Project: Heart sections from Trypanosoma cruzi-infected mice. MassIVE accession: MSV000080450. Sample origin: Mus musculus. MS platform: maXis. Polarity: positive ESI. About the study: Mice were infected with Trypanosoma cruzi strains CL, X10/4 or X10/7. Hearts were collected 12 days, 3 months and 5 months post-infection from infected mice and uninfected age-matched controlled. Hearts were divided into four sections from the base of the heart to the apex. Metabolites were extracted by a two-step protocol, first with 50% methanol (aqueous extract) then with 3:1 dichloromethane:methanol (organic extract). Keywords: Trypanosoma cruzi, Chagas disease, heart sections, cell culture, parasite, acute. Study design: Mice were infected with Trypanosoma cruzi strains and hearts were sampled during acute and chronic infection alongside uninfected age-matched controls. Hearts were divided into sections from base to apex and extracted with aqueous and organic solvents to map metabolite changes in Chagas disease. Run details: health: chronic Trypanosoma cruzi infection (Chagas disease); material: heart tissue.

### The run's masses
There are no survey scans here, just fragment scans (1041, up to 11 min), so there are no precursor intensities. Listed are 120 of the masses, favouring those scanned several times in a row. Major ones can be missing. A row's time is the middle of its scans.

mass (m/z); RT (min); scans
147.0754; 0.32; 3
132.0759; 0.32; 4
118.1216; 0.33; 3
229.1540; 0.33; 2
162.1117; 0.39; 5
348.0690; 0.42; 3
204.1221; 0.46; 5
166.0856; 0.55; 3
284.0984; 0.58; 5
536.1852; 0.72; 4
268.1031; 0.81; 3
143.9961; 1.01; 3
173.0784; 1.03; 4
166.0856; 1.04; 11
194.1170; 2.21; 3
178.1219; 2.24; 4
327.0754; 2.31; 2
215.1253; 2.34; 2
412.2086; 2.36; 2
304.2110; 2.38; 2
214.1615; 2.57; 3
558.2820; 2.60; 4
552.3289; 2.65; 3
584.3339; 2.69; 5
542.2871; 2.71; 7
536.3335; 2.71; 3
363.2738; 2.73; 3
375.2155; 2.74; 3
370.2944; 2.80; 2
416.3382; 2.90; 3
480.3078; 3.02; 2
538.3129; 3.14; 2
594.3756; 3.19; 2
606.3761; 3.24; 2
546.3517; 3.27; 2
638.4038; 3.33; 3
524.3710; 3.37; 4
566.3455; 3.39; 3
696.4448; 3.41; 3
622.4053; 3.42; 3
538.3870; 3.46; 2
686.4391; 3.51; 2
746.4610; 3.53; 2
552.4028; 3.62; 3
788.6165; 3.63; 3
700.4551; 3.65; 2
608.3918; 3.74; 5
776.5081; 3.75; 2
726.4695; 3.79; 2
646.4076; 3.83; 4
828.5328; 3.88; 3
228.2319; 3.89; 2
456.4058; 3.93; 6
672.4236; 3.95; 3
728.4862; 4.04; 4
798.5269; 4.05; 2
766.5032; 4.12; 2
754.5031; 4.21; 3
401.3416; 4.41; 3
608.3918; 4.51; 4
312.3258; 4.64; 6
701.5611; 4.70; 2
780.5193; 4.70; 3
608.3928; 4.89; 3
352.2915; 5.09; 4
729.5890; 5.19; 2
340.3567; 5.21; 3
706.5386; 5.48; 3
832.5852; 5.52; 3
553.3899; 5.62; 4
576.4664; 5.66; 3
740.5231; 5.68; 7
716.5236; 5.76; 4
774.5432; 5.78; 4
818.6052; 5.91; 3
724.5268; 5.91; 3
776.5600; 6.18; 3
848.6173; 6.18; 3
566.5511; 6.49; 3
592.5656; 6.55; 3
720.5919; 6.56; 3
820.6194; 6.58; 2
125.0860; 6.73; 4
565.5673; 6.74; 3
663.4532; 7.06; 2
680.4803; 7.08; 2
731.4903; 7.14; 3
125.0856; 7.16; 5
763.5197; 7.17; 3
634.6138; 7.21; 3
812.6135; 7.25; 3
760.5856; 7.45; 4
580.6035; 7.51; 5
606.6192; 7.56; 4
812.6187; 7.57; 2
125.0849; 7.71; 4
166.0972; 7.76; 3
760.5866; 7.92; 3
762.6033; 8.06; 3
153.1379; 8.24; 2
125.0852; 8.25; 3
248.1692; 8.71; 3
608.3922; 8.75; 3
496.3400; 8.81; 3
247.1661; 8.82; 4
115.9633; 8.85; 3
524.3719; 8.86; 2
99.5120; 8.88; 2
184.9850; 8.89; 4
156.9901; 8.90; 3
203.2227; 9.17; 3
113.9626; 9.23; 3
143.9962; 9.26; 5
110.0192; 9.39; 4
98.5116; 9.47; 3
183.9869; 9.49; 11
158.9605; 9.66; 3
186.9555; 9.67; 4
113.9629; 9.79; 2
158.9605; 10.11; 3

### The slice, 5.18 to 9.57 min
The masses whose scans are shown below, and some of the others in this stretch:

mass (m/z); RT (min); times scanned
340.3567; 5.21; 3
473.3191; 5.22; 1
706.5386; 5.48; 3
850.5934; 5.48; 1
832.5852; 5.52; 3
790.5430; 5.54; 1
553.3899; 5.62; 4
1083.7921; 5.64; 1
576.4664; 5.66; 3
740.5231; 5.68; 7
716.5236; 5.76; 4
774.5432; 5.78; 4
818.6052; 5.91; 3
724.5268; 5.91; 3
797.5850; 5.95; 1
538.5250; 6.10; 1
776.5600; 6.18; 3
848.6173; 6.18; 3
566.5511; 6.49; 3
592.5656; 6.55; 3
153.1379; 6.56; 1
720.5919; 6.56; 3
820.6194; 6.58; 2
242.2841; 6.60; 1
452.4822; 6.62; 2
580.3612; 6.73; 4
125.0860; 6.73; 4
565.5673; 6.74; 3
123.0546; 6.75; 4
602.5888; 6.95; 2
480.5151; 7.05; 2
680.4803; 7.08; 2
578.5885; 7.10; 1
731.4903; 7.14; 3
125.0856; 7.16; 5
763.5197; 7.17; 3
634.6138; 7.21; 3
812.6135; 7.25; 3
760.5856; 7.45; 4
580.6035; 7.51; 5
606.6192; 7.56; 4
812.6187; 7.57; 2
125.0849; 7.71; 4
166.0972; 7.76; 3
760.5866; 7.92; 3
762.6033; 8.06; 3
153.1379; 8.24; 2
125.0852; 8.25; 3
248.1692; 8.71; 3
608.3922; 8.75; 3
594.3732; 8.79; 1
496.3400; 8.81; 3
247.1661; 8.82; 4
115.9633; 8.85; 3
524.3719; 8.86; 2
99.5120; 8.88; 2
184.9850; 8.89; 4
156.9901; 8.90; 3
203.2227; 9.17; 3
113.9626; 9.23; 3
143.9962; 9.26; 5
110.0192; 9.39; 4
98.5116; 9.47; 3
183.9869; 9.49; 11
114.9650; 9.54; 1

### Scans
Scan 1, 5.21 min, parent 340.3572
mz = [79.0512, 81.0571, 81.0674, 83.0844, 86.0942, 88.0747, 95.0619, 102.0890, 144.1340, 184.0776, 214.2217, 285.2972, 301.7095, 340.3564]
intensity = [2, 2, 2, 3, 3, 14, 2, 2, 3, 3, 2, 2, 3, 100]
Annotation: The ion is C22H46NO+. A better scan would help confirm this.

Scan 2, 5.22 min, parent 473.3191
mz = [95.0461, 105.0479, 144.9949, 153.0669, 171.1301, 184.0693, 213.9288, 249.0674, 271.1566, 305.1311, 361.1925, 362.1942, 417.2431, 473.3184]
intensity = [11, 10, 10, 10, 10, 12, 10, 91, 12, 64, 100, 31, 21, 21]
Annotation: Tentative composition C29H46O3P+. A better scan would help confirm this.

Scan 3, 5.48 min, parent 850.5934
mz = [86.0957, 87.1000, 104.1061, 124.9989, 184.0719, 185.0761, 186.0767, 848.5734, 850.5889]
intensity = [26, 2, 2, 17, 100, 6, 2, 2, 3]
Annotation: C48H85NO9P+; most likely C48H84NO9P as [M+H]+. No structure assigned. (p = 0.89)

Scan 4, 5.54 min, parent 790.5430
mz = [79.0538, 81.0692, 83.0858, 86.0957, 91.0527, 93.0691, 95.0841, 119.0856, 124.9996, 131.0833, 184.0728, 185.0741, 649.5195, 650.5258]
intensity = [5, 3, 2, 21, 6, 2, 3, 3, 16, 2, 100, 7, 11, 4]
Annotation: Mass differences fit C2H8NO4P to 649.5195. Fragments: 649.5195 C43H69O4+, 91.0527 C7H7+, 86.0957 C5H12N+, 79.0538 C6H7+. Tentative composition C45H77NO8P+. (p = 0.86)

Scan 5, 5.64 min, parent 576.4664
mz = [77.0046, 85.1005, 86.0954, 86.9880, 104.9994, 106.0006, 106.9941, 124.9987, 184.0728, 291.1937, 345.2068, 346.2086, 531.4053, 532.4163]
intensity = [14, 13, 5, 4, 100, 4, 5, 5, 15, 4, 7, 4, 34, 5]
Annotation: Mass differences fit C2H7N to 531.4053. Assigned ions: 531.4053 C30H59O5S+, 104.9994 C3H5O2S+, 77.0046 C2H5OS+. Tentative composition C32H66NO5S+. (p = 0.58).
Possible structures for C32H62O5S [M+NH4]+ (probability):
  CCCCCCCCCCCCCCOC(=O)CCS(=O)CCC(=O)OCCCCCCCCCCCC (in silico): 0.10
  not listed: 0.90

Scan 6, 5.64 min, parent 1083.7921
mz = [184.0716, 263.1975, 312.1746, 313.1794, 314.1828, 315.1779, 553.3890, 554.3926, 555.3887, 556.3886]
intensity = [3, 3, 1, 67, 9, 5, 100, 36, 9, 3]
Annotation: The ion is C60H116NaO10S2+. Another ion of the same compound would help confirm this. Some main peaks are unassigned, so the spectrum may be mixed.

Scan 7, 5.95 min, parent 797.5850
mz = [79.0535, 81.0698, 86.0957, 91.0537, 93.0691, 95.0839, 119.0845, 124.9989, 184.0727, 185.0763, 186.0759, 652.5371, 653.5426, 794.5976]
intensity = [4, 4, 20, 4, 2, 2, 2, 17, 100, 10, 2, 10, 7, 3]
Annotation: Tentative composition C45H83NO8P+.

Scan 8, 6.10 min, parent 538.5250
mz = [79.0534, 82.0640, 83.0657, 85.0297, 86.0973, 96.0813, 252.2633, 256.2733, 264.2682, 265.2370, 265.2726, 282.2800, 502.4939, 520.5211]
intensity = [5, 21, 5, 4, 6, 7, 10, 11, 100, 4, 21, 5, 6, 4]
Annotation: Fragments: 264.2682 C18H34N+, 96.0813 C6H10N+, 86.0973 C5H12N+, 82.0640 C5H8N+. Probably Cer 34:1;O2, C34H67NO3, as [M+H]+. (p = 0.71)

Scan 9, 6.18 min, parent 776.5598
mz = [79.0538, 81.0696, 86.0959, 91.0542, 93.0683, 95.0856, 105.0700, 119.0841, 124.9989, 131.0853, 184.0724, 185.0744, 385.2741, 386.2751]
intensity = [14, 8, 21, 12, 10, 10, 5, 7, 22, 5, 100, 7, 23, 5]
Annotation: Assigned ions: 86.0959 C5H12N+, 79.0538 C6H7+. Tentative composition C45H79NO7P+.

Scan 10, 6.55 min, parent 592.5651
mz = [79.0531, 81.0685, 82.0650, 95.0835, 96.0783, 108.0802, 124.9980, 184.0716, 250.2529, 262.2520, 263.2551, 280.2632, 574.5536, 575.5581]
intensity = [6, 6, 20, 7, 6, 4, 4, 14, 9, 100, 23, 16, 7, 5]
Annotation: Fragments: 280.2632 C18H34NO+, 262.2520 C18H32N+, 82.0650 C5H8N+. A weak lead: Cer 38:2;O2, C38H73NO3, [M+H]+. (p = 0.59)

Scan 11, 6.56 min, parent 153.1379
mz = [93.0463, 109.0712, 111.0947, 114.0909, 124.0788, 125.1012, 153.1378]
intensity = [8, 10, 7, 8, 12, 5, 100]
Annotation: Tentative composition C9H17N2+. A better scan would help confirm this.

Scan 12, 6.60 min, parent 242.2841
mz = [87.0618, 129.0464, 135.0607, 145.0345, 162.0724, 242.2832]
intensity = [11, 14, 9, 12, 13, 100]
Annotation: Tentative composition C16H36N+.

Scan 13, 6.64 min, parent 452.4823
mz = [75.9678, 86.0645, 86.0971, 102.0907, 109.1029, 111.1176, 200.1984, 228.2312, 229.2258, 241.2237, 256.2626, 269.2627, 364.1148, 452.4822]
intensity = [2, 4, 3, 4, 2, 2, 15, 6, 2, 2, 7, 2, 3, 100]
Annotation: Assigned product ions: 256.2626 C16H34NO+, 228.2312 C14H30NO+, 200.1984 C12H26NO+, 111.1176 C8H15+, 102.0907 C5H12NO+, 86.0971 C5H12N+. Tentative composition C30H62NO+. (p = 0.64).
Possible structures for C30H61NO [M+H]+ (probability):
  N-octadecyldodecanamide, CCCCCCCCCCCCCCCCCCNC(=O)CCCCCCCCCCC: 0.21
  N-tetradecylhexadecanamide, CCCCCCCCCCCCCCCC(=O)NCCCCCCCCCCCCCC: 0.20
  2-decyl-3-methylnonadecanamide, CCCCCCCCCCCCCCCCC(C)C(CCCCCCCCCC)C(N)=O: 0.05
  not listed: 0.54

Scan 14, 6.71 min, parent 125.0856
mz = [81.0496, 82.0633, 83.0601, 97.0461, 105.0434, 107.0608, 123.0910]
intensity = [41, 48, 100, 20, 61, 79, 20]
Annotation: Formula: undetermined. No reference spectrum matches.

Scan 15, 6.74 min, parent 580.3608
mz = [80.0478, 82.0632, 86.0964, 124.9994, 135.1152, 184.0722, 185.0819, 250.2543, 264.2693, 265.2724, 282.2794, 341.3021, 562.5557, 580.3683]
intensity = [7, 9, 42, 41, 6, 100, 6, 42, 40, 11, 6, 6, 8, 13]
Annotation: Fragment formulas: 264.2693 C18H34N+, 86.0964 C5H12N+, 82.0632 C5H8N+, 80.0478 C5H6N+. Probably PC 20:1;O, C28H54NO9P, as [M+H]+. (p = 0.78)

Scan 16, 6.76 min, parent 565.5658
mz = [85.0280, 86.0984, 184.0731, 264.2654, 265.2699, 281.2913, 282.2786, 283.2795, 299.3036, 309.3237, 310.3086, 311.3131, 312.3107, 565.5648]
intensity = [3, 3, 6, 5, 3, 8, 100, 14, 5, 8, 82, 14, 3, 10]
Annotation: Assigned product ions: 310.3086 C20H40NO+, 282.2786 C18H36NO+. Likely N-[2-(hexadecanoylamino)ethyl]octadecanamide, CCCCCCCCCCCCCCCCCC(=O)NCCNC(=O)CCCCCCCCCCCCCCC or a close isomer (C36H72N2O2, [M+H]+). (p = 0.72)

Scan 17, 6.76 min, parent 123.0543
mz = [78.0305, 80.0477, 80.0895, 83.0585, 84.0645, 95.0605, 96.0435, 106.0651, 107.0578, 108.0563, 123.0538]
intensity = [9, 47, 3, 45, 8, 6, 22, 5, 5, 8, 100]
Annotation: Mass differences fit HCN to 96.0435, HNCO to 80.0477. Assigned product ions: 96.0435 C5H6NO+, 95.0605 C5H7N2+, 80.0477 C5H6N+. Likely Nicotinamide, NC(=O)c1cccnc1 (C6H6N2O, [M+H]+). (p = 0.85).
Possible structures for C6H6N2O [M+H]+ (probability):
  Nicotinamide, NC(=O)c1cccnc1: 0.85
  Isonicotinamide, NC(=O)c1ccncc1: 0.06
  not listed: 0.09

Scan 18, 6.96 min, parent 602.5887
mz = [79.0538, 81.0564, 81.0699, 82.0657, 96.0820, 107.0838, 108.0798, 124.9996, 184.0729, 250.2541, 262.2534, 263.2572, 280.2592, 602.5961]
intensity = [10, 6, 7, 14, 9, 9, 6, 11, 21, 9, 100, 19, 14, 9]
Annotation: Assigned ions: 262.2534 C18H32N+, 107.0838 C8H11+, 82.0657 C5H8N+, 79.0538 C6H7+. C40H76NO2+; most likely C40H77NO3 as [M+H-H2O]+. No structure assigned. (p = 0.86)

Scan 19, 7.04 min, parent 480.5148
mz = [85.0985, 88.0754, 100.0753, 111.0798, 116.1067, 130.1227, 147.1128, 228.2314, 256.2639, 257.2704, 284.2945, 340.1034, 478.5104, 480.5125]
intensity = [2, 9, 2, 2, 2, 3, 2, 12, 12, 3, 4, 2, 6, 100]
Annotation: Assigned ions: 284.2945 C18H38NO+, 256.2639 C16H34NO+, 228.2314 C14H30NO+, 88.0754 C4H10NO+. Tentative composition C32H66NO+. (p = 0.58)

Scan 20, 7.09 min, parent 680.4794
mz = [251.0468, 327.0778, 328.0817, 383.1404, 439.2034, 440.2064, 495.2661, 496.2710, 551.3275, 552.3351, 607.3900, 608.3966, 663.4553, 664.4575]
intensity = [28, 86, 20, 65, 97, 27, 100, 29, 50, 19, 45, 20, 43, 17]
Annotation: Fragments: 495.2661 C30H40O4P+, 439.2034 C26H32O4P+, 383.1404 C22H24O4P+. Likely Tris(2,4-di-tert-butylphenyl)phosphate, CC(C)(C)c1ccc(OP(=O)(Oc2ccc(C(C)(C)C)cc2C(C)(C)C)Oc2ccc(C(C)(C)C)cc2C(C)(C)C)c(C(C)(C)C)c1 (C42H63O4P, [M+NH4]+). (p = 0.71). Class: Organic phosphoric acids and derivatives.
Possible structures for C42H63O4P [M+NH4]+ (probability):
  Tris(2,4-di-tert-butylphenyl)phosphate, CC(C)(C)c1ccc(OP(=O)(Oc2ccc(C(C)(C)C)cc2C(C)(C)C)Oc2ccc(C(C)(C)C)cc2C(C)(C)C)c(C(C)(C)C)c1: 0.71
  not listed: 0.29

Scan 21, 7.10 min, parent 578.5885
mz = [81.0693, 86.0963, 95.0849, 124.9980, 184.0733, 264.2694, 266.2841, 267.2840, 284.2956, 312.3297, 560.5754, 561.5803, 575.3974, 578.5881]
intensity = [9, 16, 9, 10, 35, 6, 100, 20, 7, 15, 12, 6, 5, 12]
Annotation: Mass differences fit H2O to 560.5754. By mass alone: 86.0963 C5H12N+. Tentative formulas, best first: C38H76NO2+, score 0.89. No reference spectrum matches.

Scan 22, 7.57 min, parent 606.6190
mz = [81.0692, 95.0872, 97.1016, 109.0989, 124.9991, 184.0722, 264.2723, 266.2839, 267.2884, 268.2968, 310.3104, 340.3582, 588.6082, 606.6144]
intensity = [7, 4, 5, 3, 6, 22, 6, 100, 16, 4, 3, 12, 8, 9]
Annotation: Fragment formulas: 588.6082 C40H78NO+, 340.3582 C22H46NO+, 266.2839 C18H36N+, 81.0692 C6H9+. The ion is C40H80NO2+. (p = 0.99)

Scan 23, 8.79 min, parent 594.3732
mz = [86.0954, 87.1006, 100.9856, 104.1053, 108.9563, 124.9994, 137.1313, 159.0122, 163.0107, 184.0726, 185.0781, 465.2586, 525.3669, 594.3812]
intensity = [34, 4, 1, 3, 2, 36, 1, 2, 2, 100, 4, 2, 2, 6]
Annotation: Probably PC 21:1;O, C29H57NO9P, as [M]+. (p = 0.82)

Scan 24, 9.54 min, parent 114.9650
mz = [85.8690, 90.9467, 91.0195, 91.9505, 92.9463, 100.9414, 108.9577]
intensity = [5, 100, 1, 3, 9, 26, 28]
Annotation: Likely inorganic or metal-containing ion. (p = 0.80)

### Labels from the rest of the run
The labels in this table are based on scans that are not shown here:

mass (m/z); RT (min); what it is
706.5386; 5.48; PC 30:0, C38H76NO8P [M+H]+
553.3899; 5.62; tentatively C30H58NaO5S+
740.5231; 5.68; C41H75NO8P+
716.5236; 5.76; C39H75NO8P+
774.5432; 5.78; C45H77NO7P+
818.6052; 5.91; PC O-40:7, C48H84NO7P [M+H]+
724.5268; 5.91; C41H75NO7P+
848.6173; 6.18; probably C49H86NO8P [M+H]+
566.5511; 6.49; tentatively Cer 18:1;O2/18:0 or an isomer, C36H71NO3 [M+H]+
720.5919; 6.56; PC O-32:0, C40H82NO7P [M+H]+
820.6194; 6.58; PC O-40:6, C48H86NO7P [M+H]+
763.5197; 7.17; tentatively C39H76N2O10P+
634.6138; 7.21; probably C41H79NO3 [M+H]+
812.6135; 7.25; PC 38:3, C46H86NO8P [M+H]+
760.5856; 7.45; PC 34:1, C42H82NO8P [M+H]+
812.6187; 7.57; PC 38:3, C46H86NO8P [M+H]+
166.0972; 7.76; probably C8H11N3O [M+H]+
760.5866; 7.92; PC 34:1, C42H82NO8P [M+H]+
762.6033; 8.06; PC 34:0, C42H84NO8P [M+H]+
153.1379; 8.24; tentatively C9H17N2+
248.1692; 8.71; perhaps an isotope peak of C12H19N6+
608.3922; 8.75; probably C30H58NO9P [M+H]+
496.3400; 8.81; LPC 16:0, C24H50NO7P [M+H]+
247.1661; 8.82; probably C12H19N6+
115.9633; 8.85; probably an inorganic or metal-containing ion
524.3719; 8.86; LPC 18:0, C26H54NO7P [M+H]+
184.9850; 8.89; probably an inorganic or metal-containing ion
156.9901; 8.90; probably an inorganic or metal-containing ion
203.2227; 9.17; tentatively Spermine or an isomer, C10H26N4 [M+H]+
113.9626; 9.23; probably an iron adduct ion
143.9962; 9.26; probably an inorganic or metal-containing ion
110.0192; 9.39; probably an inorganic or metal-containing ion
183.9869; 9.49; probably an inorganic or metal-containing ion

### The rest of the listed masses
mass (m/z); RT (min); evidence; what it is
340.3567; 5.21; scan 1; probably C22H46NO+
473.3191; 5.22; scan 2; tentatively C29H46O3P+
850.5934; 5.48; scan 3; probably C48H84NO9P [M+H]+
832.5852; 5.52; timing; probably [M+H-H2O]+ of the molecule that gives 850.5934 (C48H84NO9P)
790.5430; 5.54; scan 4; tentatively C45H77NO8P+
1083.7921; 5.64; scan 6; probably C60H116NaO10S2+ (the spectrum may be mixed)
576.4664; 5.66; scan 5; tentatively C32H66NO5S+
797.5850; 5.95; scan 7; perhaps an isotope peak of C45H83NO8P+
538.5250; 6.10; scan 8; likely Cer 34:1;O2, C34H67NO3 [M+H]+
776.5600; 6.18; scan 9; tentatively C45H79NO7P+
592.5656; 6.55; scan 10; tentatively Cer 38:2;O2, C38H73NO3 [M+H]+
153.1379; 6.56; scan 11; tentatively C9H17N2+
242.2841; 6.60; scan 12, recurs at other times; tentatively C16H36N+ (perhaps background, or a peak's tail)
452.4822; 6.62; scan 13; tentatively C30H62NO+
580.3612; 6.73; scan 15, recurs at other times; likely PC 20:1;O, C28H54NO9P [M+H]+ (perhaps background, or a peak's tail)
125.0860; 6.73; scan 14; unknown
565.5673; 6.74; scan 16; likely N-[2-(hexadecanoylamino)ethyl]octadecanamide or an isomer, C36H72N2O2 [M+H]+, usually a lab contaminant
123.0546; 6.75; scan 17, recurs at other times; likely Nicotinamide, C6H6N2O [M+H]+ (perhaps background, or a peak's tail)
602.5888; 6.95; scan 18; probably C40H77NO3 [M+H-H2O]+
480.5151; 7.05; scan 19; tentatively C32H66NO+
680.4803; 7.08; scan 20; likely Tris(2,4-di-tert-butylphenyl)phosphate, C42H63O4P [M+NH4]+, usually a lab contaminant
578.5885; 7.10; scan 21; unknown
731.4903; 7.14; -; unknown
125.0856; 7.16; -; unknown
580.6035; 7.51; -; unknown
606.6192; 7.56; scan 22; C40H80NO2+
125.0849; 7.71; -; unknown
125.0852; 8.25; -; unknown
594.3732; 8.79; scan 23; likely PC 21:1;O, C29H57NO9P [M]+
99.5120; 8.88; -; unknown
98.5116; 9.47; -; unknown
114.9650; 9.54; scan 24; probably an inorganic or metal-containing ion

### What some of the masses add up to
- At 5.48 min, 2 masses probably come from one molecule, C48H84NO9P: 850.5934 [M+H]+ and 832.5852 [M+H-H2O]+.